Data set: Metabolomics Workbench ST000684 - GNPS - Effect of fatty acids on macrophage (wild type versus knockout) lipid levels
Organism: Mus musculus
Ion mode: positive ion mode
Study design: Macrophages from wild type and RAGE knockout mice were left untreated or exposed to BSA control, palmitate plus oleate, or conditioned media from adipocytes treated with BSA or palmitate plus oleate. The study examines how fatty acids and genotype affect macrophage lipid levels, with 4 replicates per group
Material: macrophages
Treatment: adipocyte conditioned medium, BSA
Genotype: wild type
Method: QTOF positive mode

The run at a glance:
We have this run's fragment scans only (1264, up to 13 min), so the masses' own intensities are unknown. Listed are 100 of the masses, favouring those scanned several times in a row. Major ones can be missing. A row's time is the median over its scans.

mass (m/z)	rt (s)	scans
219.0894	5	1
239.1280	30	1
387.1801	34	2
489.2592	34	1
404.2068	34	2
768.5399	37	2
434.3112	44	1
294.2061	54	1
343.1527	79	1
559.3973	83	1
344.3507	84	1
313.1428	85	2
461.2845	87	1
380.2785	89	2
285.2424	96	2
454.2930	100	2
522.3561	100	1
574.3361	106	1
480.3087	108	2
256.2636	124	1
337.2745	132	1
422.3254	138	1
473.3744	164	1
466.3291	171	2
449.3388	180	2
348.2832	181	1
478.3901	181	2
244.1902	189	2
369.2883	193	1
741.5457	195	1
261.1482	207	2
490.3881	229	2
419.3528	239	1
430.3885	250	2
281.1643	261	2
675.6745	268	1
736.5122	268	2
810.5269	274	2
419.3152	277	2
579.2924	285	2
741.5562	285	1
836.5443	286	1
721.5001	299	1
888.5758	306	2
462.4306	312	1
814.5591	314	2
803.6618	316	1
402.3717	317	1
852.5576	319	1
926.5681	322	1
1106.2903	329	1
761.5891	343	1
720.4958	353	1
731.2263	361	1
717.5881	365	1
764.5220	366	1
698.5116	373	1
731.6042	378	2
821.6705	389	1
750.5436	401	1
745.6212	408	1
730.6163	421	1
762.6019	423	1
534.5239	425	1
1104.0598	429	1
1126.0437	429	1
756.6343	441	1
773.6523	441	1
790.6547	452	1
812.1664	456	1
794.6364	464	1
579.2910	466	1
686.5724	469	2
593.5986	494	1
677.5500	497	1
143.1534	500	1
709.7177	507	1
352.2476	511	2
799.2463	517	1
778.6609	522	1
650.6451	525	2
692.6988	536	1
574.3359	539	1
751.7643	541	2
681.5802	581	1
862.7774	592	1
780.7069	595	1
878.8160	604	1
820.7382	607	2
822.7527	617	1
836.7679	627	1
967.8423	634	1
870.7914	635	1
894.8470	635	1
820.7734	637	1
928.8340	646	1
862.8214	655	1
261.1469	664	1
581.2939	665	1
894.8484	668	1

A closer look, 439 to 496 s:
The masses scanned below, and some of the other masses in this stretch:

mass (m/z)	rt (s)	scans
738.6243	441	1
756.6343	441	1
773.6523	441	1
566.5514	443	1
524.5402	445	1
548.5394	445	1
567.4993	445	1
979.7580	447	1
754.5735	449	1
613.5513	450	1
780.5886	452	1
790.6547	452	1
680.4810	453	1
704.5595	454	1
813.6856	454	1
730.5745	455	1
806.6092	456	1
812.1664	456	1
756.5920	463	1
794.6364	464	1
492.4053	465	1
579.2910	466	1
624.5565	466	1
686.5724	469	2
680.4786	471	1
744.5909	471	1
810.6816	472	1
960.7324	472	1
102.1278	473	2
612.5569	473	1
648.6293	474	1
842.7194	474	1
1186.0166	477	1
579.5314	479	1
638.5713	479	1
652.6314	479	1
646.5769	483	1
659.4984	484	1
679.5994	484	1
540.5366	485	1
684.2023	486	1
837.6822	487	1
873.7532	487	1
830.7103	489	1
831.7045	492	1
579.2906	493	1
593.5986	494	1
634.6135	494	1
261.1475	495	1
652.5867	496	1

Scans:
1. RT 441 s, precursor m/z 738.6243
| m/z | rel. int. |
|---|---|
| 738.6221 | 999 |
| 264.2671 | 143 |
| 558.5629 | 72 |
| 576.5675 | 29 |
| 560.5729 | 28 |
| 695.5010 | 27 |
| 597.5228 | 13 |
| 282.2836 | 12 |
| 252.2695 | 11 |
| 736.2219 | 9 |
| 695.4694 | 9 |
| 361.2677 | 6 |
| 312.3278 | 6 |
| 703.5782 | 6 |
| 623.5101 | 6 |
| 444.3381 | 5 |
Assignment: Losses from the precursor: C6H12O6 to 558.5629. Fragment formulas: 576.5675 C38H74NO2+, 560.5729 C38H74NO+, 558.5629 C38H72NO+, 312.3278 C20H42NO+, 264.2671 C18H34N+, 252.2695 C17H34N+. Probably HexCer 38:1;O2, C44H85NO8, as [M+H-H2O]+. Estimated probability 0.80.

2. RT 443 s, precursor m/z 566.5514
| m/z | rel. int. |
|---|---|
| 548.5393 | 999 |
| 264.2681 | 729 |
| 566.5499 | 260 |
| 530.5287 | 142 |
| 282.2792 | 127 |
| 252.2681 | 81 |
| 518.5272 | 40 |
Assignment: Lipid: Cer 18:1;O2/18:0 (C36H71NO3, [M+H]+).

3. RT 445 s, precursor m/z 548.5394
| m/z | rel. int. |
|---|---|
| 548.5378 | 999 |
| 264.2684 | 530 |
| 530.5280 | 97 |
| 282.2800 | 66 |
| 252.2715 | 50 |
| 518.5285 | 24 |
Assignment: Appears at about the same time as scan 2, and the two masses fit one molecule, C36H71NO3, as [M+H]+ there and [M+H-H2O]+ here. So this ion is probably C36H70NO2+.

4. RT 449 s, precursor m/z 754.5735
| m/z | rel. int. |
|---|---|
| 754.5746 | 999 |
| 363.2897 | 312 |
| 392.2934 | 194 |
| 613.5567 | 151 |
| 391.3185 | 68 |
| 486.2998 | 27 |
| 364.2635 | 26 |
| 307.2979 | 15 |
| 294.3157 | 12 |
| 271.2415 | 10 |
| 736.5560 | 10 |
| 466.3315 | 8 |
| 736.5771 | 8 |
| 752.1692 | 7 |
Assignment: Ion C43H81NO7P+, likely [M+H]+ of C43H80NO7P; structure open. Estimated probability 0.96.

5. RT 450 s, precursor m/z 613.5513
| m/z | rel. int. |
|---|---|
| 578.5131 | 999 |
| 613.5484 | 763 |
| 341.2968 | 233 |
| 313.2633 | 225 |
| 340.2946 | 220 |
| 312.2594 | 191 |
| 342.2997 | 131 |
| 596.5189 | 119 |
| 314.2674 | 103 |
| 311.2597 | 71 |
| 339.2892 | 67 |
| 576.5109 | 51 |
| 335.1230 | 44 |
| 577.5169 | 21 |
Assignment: Losses from the precursor: H2O + NH3 to 578.5131. Ranked ion formulas (unconfirmed): C36H73N2O5+ 0.22. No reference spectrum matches.

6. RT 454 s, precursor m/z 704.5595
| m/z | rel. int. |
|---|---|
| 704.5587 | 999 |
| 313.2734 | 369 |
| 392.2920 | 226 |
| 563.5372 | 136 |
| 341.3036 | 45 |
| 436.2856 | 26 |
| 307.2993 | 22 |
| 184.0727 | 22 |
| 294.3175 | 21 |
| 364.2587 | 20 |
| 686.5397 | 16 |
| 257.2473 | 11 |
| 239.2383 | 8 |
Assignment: Composition C39H79NO7P+; not identified further. Estimated probability 1.00. Likely class: Glycerophospholipids.

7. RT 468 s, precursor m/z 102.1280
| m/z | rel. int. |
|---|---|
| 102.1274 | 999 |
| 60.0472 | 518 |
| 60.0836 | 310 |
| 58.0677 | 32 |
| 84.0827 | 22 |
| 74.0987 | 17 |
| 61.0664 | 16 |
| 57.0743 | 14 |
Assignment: Ion formula probably C6H16N+.

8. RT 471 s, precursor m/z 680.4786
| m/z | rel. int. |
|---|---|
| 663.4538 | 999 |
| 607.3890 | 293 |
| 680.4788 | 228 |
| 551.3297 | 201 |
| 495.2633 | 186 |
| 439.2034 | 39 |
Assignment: Losses from the precursor: NH3 to 663.4538. Likely Tris(2,4-di-tert-butylphenyl)phosphate, CC(C)(C)c1ccc(OP(=O)(Oc2ccc(C(C)(C)C)cc2C(C)(C)C)Oc2ccc(C(C)(C)C)cc2C(C)(C)C)c(C(C)(C)C)c1 or a close isomer (C42H63O4P, [M+NH4]+). Estimated probability 0.78. Likely class: Organic phosphoric acids and derivatives.
Ranked candidates for C42H63O4P [M+NH4]+: Tris(2,4-di-tert-butylphenyl)phosphate, CC(C)(C)c1ccc(OP(=O)(Oc2ccc(C(C)(C)C)cc2C(C)(C)C)Oc2ccc(C(C)(C)C)cc2C(C)(C)C)c(C(C)(C)C)c1 42%; tris(3,5-ditert-butylphenyl) phosphate, CC(C)(C)c1cc(OP(=O)(Oc2cc(C(C)(C)C)cc(C(C)(C)C)c2)Oc2cc(C(C)(C)C)cc(C(C)(C)C)c2)cc(C(C)(C)C)c1 4%; other 54%

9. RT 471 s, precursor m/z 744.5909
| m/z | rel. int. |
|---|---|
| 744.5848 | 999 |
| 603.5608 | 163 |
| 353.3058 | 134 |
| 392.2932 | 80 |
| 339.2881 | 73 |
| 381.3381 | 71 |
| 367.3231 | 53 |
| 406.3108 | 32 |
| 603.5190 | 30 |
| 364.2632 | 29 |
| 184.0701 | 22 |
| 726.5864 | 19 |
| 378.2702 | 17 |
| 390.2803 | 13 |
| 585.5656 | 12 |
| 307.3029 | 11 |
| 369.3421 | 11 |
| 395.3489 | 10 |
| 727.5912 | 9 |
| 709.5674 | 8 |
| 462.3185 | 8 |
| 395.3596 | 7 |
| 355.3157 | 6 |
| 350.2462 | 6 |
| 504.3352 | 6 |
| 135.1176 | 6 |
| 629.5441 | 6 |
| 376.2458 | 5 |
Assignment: Ion C42H83NO7P+, likely [M+H]+ of C42H82NO7P; structure open. Estimated probability 0.90. Likely class: Glycerophospholipids.

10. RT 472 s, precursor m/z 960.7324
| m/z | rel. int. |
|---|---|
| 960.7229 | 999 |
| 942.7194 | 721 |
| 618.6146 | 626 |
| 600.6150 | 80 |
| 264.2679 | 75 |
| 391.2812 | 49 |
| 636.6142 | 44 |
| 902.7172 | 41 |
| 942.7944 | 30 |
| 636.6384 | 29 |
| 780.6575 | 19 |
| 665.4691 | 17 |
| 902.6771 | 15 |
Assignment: Fragments: 942.7194 C53H100NO12+, 618.6146 C41H80NO2+, 264.2679 C18H34N+. Level 4: C53H101NO13 | [M+H]+.

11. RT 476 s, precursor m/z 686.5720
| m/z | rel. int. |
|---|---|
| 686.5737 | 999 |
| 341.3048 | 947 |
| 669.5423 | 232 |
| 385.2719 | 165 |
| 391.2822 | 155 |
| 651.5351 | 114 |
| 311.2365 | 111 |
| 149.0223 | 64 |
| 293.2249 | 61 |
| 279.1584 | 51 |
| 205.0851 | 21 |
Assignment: Lipid: DG 18:0_22:6 (C43H72O5, [M+NH4]+). Double-bond positions are not determined.

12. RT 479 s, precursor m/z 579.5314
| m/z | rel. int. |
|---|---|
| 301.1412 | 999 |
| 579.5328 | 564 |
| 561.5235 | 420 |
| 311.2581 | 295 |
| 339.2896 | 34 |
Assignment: The ion is best explained as C37H71O4+.

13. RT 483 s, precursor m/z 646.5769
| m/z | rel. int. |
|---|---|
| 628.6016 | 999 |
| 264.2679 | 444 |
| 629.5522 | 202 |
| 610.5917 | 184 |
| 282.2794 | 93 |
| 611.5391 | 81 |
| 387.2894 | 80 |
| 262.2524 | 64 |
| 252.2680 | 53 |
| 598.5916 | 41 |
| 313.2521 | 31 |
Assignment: Losses from the precursor: NH3 to 629.5522. Fragments: 629.5522 C41H73O4+, 264.2679 C18H34N+. Composition C41H76NO4+; not identified further. Some main peaks are unassigned, so the spectrum may be mixed.

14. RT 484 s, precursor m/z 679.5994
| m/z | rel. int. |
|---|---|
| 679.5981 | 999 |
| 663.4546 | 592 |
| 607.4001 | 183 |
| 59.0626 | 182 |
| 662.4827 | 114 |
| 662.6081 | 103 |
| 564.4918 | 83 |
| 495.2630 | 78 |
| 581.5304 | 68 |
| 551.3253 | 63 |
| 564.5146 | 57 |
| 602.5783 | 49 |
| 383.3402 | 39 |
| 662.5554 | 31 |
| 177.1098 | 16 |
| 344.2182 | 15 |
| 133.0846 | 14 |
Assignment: Ion formula probably C41H79N2O5+. This ion alone may not settle the call.

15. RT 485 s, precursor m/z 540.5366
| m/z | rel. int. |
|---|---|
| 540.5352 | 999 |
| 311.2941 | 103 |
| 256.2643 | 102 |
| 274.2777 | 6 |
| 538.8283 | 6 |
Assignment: Fragments: 311.2941 C20H39O2+, 256.2643 C16H34NO+. A weak lead: Cer 34:0;O2, C34H69NO3, [M+H]+. Estimated probability 0.53.

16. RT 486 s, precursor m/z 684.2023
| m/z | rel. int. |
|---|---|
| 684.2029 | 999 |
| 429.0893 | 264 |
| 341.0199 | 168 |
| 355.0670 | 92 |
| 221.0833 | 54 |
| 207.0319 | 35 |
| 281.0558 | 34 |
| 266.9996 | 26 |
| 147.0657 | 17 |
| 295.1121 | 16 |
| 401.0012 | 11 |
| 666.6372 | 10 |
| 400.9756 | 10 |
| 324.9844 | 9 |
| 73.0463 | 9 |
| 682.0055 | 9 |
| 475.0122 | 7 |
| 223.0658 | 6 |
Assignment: Likely siloxane background ion. Estimated probability 0.95.

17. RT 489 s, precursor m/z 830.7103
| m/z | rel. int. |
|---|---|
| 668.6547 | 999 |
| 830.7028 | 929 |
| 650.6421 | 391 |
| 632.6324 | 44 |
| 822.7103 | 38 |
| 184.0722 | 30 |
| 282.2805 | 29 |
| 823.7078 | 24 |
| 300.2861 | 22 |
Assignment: Assigned ions: 668.6547 C42H86NO4+, 650.6421 C42H84NO3+, 632.6324 C42H82NO2+. Ion C48H96NO9+, likely [M+H]+ of C48H95NO9; structure open. Estimated probability 0.94. Likely class: Sphingolipids.

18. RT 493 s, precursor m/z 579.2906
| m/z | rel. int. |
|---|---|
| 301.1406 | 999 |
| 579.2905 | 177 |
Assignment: Composition C32H44NaO8+; not identified further. This scan alone may not settle the call. Estimated probability 0.91.

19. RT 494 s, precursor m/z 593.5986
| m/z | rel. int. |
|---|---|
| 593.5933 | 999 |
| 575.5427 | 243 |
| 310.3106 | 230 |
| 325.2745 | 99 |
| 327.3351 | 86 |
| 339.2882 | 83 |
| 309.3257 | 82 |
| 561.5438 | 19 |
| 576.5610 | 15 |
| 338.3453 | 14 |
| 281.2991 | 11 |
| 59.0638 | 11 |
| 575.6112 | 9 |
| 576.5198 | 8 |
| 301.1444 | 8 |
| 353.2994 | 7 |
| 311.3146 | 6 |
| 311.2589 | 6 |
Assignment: Composition C38H77N2O2+; not identified further.

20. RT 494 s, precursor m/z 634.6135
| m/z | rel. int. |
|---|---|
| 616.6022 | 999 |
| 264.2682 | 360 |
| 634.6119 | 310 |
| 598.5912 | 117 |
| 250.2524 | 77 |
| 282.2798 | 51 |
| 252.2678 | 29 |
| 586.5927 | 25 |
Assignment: Peaks explained: 616.6022 C41H78NO2+, 598.5912 C41H76NO+, 264.2682 C18H34N+. Lipid: Cer 18:1;O2/23:1 (C41H79NO3, [M+H]+).

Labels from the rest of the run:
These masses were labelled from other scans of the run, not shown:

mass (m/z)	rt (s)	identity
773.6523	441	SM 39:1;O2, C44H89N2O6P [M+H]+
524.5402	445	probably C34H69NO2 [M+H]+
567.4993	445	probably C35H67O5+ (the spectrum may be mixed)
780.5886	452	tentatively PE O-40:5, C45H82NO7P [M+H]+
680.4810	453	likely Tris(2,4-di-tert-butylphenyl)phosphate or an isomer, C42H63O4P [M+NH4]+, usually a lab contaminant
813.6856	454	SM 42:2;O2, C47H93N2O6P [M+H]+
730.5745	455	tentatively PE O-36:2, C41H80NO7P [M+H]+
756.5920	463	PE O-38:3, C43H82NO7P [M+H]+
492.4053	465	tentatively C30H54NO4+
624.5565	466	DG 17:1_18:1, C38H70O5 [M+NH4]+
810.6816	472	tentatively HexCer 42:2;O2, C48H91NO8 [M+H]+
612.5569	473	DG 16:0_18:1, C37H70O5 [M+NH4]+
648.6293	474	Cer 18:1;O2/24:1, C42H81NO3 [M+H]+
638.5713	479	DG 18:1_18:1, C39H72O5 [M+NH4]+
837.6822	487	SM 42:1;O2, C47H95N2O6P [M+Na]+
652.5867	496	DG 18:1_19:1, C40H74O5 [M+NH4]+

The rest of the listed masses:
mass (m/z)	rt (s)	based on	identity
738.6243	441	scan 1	likely HexCer 38:1;O2, C44H85NO8 [M+H-H2O]+
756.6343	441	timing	probably [M+H]+ of the molecule that gives 738.6243 (likely HexCer 38:1;O2)
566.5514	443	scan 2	Cer 18:1;O2/18:0, C36H71NO3 [M+H]+
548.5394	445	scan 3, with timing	probably [M+H-H2O]+ of the molecule that gives 566.5514 (Cer 18:1;O2/18:0)
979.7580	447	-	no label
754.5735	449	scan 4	probably C43H80NO7P [M+H]+
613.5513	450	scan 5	no label
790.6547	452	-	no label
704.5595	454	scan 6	C39H79NO7P+
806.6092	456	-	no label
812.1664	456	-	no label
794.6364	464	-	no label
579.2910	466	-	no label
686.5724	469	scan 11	DG 18:0_22:6, C43H72O5 [M+NH4]+
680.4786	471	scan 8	likely Tris(2,4-di-tert-butylphenyl)phosphate or an isomer, C42H63O4P [M+NH4]+, usually a lab contaminant
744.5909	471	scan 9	probably C42H82NO7P [M+H]+
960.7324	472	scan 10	probably C53H101NO13 [M+H]+
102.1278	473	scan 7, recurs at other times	tentatively C6H16N+ (perhaps background, or a peak's tail)
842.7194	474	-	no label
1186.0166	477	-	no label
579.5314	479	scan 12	C37H71O4+
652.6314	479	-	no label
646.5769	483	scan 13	probably C41H76NO4+ (the spectrum may be mixed)
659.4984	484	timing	probably [M+K]+ of the molecule that gives 638.5713 (DG 18:1_18:1)
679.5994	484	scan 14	tentatively C41H79N2O5+
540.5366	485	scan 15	tentatively Cer 34:0;O2, C34H69NO3 [M+H]+
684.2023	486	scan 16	probably a siloxane background ion
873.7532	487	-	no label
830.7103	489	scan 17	probably C48H95NO9 [M+H]+
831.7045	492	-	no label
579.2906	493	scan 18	probably C32H44NaO8+
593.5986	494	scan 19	probably C38H77N2O2+
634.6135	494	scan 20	Cer 18:1;O2/23:1, C41H79NO3 [M+H]+
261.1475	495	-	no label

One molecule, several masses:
- At 441 s, 2 masses probably come from one molecule, likely HexCer 38:1;O2 (C44H85NO8): 738.6243 [M+H-H2O]+ and 756.6343 [M+H]+.
- At 443 s, 2 masses probably come from one molecule, Cer 18:1;O2/18:0 (C36H71NO3): 566.5514 [M+H]+ and 548.5394 [M+H-H2O]+.
- At 479 s, 2 masses probably come from one molecule, DG 18:1_18:1 (C39H72O5): 638.5713 [M+NH4]+ and 659.4984 [M+K]+.